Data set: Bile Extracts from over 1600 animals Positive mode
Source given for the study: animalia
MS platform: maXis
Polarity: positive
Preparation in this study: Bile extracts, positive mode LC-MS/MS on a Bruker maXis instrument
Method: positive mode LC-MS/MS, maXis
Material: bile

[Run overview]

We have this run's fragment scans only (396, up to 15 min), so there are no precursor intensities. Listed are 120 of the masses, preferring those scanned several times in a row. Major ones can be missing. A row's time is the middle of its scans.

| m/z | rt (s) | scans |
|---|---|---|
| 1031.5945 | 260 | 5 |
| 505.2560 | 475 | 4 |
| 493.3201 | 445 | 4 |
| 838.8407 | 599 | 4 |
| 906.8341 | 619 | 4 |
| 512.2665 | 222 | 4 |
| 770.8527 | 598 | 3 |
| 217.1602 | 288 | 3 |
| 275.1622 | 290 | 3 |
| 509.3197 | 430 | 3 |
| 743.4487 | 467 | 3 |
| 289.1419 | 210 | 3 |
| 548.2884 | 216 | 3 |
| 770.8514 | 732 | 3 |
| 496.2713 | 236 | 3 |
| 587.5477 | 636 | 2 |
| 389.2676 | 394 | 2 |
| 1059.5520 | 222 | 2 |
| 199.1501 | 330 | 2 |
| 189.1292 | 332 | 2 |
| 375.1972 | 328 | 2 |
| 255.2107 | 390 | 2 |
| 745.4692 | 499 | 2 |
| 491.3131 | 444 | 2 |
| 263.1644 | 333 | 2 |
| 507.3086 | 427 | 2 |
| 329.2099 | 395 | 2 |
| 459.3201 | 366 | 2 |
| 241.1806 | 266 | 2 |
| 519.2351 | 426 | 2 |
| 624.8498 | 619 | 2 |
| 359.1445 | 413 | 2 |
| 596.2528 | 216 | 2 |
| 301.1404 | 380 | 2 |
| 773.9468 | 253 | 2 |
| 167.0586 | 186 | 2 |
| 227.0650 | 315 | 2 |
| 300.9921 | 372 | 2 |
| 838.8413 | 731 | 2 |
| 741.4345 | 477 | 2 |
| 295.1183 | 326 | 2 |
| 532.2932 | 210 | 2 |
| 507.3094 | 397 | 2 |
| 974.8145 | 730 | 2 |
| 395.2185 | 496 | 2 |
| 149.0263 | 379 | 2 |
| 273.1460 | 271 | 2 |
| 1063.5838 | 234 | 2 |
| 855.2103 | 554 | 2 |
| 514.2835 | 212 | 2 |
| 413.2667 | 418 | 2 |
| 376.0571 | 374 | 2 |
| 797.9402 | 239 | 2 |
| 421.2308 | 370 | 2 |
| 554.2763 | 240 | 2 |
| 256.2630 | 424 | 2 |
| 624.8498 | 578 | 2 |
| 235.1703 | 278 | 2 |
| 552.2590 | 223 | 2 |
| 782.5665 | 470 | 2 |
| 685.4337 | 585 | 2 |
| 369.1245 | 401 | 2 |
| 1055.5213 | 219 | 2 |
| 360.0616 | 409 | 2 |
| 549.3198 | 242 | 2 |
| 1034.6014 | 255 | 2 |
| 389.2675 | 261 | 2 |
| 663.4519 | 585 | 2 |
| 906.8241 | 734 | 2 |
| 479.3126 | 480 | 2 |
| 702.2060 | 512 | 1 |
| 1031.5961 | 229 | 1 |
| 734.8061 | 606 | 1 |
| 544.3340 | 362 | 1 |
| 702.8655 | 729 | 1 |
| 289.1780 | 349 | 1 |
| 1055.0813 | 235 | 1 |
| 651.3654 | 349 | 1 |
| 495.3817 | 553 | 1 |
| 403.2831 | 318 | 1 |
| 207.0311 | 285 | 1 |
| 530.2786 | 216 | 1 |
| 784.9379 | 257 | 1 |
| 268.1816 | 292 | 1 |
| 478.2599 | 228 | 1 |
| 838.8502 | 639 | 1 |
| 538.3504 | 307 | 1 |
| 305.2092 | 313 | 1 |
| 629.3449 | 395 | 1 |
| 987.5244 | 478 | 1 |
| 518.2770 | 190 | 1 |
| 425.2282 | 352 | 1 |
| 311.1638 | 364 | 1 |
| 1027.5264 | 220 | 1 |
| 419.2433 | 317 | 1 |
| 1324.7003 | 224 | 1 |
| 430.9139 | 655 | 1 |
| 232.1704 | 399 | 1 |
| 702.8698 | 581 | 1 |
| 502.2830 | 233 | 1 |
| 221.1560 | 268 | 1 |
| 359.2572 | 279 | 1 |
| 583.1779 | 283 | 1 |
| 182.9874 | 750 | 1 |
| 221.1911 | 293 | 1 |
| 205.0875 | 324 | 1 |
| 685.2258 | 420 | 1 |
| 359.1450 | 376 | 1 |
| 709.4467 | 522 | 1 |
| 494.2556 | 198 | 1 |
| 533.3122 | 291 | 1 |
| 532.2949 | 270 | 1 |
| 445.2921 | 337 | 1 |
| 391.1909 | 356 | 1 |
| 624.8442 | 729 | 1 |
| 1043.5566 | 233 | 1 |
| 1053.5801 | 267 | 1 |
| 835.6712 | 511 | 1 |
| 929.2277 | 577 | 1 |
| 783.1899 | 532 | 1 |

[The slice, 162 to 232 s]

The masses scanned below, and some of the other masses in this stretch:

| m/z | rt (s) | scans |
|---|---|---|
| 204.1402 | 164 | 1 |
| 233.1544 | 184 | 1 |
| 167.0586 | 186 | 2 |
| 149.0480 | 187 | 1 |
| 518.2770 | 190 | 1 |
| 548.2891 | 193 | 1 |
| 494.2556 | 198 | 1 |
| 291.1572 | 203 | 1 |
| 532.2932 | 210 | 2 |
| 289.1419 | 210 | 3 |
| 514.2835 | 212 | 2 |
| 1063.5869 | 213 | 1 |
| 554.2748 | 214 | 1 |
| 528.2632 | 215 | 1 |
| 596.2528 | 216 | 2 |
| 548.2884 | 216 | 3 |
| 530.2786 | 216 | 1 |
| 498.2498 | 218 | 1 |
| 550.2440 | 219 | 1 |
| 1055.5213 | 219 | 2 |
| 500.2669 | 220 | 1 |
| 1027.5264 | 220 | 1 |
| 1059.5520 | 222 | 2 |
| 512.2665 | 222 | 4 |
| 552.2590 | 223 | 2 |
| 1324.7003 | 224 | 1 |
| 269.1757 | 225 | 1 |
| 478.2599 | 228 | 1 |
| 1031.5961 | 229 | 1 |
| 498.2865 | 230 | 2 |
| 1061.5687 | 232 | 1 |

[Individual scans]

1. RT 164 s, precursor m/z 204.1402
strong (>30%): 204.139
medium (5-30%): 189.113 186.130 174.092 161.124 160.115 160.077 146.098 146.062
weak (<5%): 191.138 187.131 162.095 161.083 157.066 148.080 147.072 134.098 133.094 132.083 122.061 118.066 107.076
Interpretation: Neutral losses: H2O to 186.130, C3H6 to 162.095.

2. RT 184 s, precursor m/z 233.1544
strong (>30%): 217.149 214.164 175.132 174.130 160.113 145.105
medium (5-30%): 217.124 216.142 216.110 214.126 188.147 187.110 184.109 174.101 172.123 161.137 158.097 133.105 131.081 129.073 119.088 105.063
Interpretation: No annotation.

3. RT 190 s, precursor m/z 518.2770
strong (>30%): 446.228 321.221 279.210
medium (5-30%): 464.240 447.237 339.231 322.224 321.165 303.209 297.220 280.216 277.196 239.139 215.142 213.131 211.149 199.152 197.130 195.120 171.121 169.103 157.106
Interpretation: Tentative composition C25H44NO8S+. Confidence 0.52.
Structure candidates for C25H43NO8S [M+H]+, most likely first:
CC(CCC(=O)NCCS(=O)(=O)O)C1CCC2C1C(O)CC1C2C(O)C(O)C2CC(O)CCC21C, p=23%
none of these, p=77%

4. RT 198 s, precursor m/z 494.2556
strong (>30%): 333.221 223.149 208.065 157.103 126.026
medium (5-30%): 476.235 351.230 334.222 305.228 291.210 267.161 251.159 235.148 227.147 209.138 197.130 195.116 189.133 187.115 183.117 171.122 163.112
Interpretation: The ion is C26H40NO6S+. Confidence 0.97.

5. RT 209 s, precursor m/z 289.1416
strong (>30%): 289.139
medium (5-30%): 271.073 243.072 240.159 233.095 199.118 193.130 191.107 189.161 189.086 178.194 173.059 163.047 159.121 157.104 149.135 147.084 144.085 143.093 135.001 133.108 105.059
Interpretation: Tentative composition C15H22NaO4+. This ion alone may not settle the call.

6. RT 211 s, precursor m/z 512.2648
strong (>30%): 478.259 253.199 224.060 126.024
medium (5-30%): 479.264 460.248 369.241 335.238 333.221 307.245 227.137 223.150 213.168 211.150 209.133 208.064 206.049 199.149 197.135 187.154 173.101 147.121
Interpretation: The ion is C26H42NO7S+. A better scan would help confirm this. Confidence 0.96.

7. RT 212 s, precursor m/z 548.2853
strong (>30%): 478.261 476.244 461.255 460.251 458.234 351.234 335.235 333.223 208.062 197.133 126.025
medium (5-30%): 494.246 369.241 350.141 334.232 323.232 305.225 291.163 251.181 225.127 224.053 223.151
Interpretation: Tentative composition C26H46NO9S+. This ion alone may not settle the call. Confidence 0.79.

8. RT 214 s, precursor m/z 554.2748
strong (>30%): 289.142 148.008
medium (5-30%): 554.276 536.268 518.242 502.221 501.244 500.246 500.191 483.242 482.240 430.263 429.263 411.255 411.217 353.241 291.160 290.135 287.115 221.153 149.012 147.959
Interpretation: C26H45NNaO8S+; most likely C26H45NO8S as [M+Na]+. No structure assigned. Confidence 0.91. Class: Steroids and steroid derivatives. A better scan would help confirm this.
Structure candidates for C26H45NO8S [M+Na]+, most likely first:
CC(CCC(=O)NCCS(=O)(=O)O)C1CCC2C3C(O)C(O)C4CC(O)CCC4(C)C3CC(O)C12C (in silico), p=6%
CC(CCC(=O)NCCS(=O)(=O)O)C1CCC2(O)C3C(O)CC4CC(O)CC(O)C4(C)C3CCC12C, p=5%
CC(CCC(=O)NCCS(=O)(=O)O)C1CCC2C3C(O)CC4C(O)C(O)CCC4(C)C3CC(O)C12C, p=4%
CC(CCC(=O)NCCS(=O)(=O)O)C1C(O)CC2C3C(O)CC4CC(O)CCC4(C)C3CC(O)C21C (in silico), p=3%
none of these, p=82%

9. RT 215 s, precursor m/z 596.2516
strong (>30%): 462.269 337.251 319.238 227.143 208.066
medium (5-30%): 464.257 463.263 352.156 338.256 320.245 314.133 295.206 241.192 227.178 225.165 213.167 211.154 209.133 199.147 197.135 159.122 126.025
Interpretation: [M+H]+ of C26H45NO10S2; a weak lead is 3-Sulfocholyltaurine, CC(CCC(=O)NCCS(=O)(=O)O)C1CCC2C3C(O)CC4CC(OS(=O)(=O)O)CCC4(C)C3CC(O)C12C or something close to it. Confidence 0.52.
Structure candidates for C26H45NO10S2 [M+H]+, most likely first:
3-Sulfocholyltaurine, CC(CCC(=O)NCCS(=O)(=O)O)C1CCC2C3C(O)CC4CC(OS(=O)(=O)O)CCC4(C)C3CC(O)C12C, p=40%
CC(CCC(=O)NCCS(=O)(=O)O)C1CCC2C3C(OS(=O)(=O)O)CC4CC(O)CCC4(C)C3CC(O)C12C, p=13%
CC(CCC(=O)NCCS(=O)(=O)O)C1CCC2C3C(OS(=O)(=O)O)C(O)C4CC(O)CCC4(C)C3CCC12C, p=6%
none of these, p=41%

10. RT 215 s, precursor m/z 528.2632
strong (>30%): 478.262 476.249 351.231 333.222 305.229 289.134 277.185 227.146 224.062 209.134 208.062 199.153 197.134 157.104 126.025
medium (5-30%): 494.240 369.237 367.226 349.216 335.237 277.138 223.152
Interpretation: Tentative composition C26H42NO8S+. Confidence 0.80. Class: Steroids and steroid derivatives. A better scan would help confirm this.

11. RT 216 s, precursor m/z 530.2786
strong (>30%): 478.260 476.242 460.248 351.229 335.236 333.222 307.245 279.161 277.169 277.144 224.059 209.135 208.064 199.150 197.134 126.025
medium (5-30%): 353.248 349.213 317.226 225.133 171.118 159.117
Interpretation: C26H44NO8S+; most likely C26H43NO8S as [M+H]+. No structure assigned. Confidence 0.81.

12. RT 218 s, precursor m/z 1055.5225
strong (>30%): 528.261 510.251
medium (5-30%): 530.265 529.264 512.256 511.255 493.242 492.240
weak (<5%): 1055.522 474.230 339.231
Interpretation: Tentative composition C52H83N2O16S2+. This ion alone may not settle the call. Confidence 0.88.

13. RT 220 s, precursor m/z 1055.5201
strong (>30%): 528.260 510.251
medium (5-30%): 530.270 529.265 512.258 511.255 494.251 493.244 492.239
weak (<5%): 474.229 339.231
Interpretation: Tentative composition C52H83N2O16S2+. This ion alone may not settle the call. Confidence 0.89.

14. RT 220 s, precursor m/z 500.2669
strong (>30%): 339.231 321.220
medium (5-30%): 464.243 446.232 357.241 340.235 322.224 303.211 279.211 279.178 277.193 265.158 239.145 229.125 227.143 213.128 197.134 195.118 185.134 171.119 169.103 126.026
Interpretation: Level 3: related to the [M+H]+ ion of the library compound, CC(CCC(=O)NCCS(=O)(=O)O)C1CCC2C3C(O)CC4CC(=O)CCC4(C)C3CC(O)C12C, with -CH2 (-14.0157 Da). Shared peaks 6, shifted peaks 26. Ion C25H42NO7S+, neutral C25H41NO7S. The scaffold is a hypothesis.

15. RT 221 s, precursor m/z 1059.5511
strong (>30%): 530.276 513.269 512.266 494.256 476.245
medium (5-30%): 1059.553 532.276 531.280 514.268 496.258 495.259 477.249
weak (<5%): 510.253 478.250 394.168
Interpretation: Tentative composition C52H87N2O16S2+. This ion alone may not settle the call. Confidence 0.84.

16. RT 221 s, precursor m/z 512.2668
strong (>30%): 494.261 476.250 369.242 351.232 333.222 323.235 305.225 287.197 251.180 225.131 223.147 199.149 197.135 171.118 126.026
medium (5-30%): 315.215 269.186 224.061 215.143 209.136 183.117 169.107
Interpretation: Tentative composition C26H42NO7S+. Confidence 0.87.

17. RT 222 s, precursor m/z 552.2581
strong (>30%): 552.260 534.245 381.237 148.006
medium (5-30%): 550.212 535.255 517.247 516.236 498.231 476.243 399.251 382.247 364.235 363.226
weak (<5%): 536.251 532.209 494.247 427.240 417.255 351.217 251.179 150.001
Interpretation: C26H43NNaO8S+; most likely C26H43NO8S as [M+Na]+. No structure assigned. Confidence 0.76. Class: Steroids and steroid derivatives.
Structure candidates for C26H43NO8S [M+Na]+, most likely first:
CC(C=CC(=O)NCCS(=O)(=O)O)C1CCC2C3C(O)C(O)C4CC(O)CCC4(C)C3CC(O)C12C, p=8%
CC(CC(O)C(=O)NCCS(=O)(=O)O)C1CCC2C3C(=O)CC4CC(O)CCC4(C)C3CC(O)C12C (in silico), p=4%
none of these, p=88%

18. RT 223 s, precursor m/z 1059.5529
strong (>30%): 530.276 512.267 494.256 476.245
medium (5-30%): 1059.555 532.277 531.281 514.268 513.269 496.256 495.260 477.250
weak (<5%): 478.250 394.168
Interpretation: Appears at about the same time as scan 17, and the two masses fit one molecule, C26H43NO8S, as [M+Na]+ there and [2M+H]+ here. So this ion is probably C52H87N2O16S2+.

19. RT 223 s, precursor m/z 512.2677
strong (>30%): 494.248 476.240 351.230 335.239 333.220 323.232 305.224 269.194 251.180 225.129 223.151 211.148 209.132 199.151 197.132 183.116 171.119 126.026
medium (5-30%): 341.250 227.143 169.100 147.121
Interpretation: The ion is C26H42NO7S+. Confidence 0.97.
Structure candidates for C26H43NO8S [M+H-H2O]+, most likely first:
CC(=CCC(=O)NCCS(=O)(=O)O)C1CCC2C3C(O)C(O)C4CC(O)CCC4(C)C3CC(O)C12C (in silico), p=11%
none of these, p=89%

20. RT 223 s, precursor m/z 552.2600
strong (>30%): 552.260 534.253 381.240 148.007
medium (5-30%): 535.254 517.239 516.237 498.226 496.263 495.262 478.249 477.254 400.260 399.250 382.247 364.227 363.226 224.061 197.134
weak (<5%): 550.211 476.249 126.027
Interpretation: C26H43NNaO8S+; most likely C26H43NO8S as [M+Na]+. No structure assigned. Confidence 0.75.
Structure candidates for C26H43NO8S [M+Na]+, most likely first:
CC(C=CC(=O)NCCS(=O)(=O)O)C1CCC2C3C(O)C(O)C4CC(O)CCC4(C)C3CC(O)C12C, p=8%
CC(CC(O)C(=O)NCCS(=O)(=O)O)C1CCC2C3C(=O)CC4CC(O)CCC4(C)C3CC(O)C12C (in silico), p=4%
none of these, p=88%

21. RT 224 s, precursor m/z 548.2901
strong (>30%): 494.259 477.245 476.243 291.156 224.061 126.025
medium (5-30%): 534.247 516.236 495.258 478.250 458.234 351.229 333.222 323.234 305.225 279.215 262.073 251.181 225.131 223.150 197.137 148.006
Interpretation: Tentative composition C26H46NO9S+. Confidence 0.62.

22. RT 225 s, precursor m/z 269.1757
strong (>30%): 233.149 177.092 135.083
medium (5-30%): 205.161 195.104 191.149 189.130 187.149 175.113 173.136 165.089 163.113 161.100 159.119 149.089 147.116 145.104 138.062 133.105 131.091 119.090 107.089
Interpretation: C15H25O4+; most likely C15H24O4 as [M+H]+. No structure assigned. Some main peaks are unassigned, so the spectrum may be mixed.

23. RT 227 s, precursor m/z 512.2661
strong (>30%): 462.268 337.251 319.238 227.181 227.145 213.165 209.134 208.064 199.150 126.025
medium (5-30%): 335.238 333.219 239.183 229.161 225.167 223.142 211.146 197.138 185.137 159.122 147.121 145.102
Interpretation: Tentative composition C26H42NO7S+. Confidence 0.59.

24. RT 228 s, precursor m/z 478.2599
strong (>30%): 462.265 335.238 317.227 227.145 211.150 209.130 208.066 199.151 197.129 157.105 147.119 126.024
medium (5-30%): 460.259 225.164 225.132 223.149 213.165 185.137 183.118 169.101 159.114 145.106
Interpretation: Tentative composition C26H40NO5S+. Confidence 0.58.

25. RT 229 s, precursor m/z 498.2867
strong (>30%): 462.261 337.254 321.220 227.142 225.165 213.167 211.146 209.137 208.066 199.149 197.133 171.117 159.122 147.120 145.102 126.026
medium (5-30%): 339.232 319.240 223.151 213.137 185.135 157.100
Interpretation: The ion is C26H44NO6S+. Confidence 0.97. Class: Steroids and steroid derivatives.

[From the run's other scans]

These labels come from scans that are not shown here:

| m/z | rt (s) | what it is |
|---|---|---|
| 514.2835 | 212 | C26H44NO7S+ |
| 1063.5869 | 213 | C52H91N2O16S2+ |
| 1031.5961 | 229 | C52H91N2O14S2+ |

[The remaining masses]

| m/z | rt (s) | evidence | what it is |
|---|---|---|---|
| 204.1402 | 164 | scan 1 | unknown |
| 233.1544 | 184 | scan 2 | unknown |
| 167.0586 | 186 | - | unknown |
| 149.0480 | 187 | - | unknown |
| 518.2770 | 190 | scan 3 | tentatively C25H44NO8S+ |
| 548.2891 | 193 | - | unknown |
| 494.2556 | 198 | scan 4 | C26H40NO6S+ |
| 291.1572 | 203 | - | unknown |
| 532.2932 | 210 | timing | probably [M+H]+ of the molecule that gives 554.2748 (C26H45NO8S) |
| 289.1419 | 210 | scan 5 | tentatively C15H22NaO4+ |
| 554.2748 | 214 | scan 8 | probably C26H45NO8S [M+Na]+ |
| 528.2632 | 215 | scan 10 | tentatively C26H42NO8S+ |
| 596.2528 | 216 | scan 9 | tentatively 3-Sulfocholyltaurine or an isomer, C26H45NO10S2 [M+H]+ |
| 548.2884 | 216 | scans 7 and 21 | tentatively C26H46NO9S+ |
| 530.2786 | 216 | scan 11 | probably C26H43NO8S [M+H]+ |
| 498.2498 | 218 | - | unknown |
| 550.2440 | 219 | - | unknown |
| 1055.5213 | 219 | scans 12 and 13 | tentatively C52H83N2O16S2+ |
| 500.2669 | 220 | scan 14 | probably C25H41NO7S [M+H]+ |
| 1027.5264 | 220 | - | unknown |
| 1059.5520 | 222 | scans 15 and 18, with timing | probably [2M+H]+ of the molecule that gives 552.2590 (C26H43NO8S) |
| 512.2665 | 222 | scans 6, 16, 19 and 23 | probably C26H42NO7S+ |
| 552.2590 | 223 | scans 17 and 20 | probably C26H43NO8S [M+Na]+ |
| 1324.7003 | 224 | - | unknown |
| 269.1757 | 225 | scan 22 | probably C15H24O4 [M+H]+ (the spectrum may be mixed) |
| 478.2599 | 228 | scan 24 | tentatively C26H40NO5S+ |
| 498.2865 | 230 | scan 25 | C26H44NO6S+ |
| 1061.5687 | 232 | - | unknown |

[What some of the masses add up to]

- At 214 s, 2 masses probably come from one molecule, C26H45NO8S: 554.2748 [M+Na]+ and 532.2932 [M+H]+.
- At 223 s, 2 masses probably come from one molecule, C26H43NO8S: 552.2590 [M+Na]+ and 1059.5520 [2M+H]+.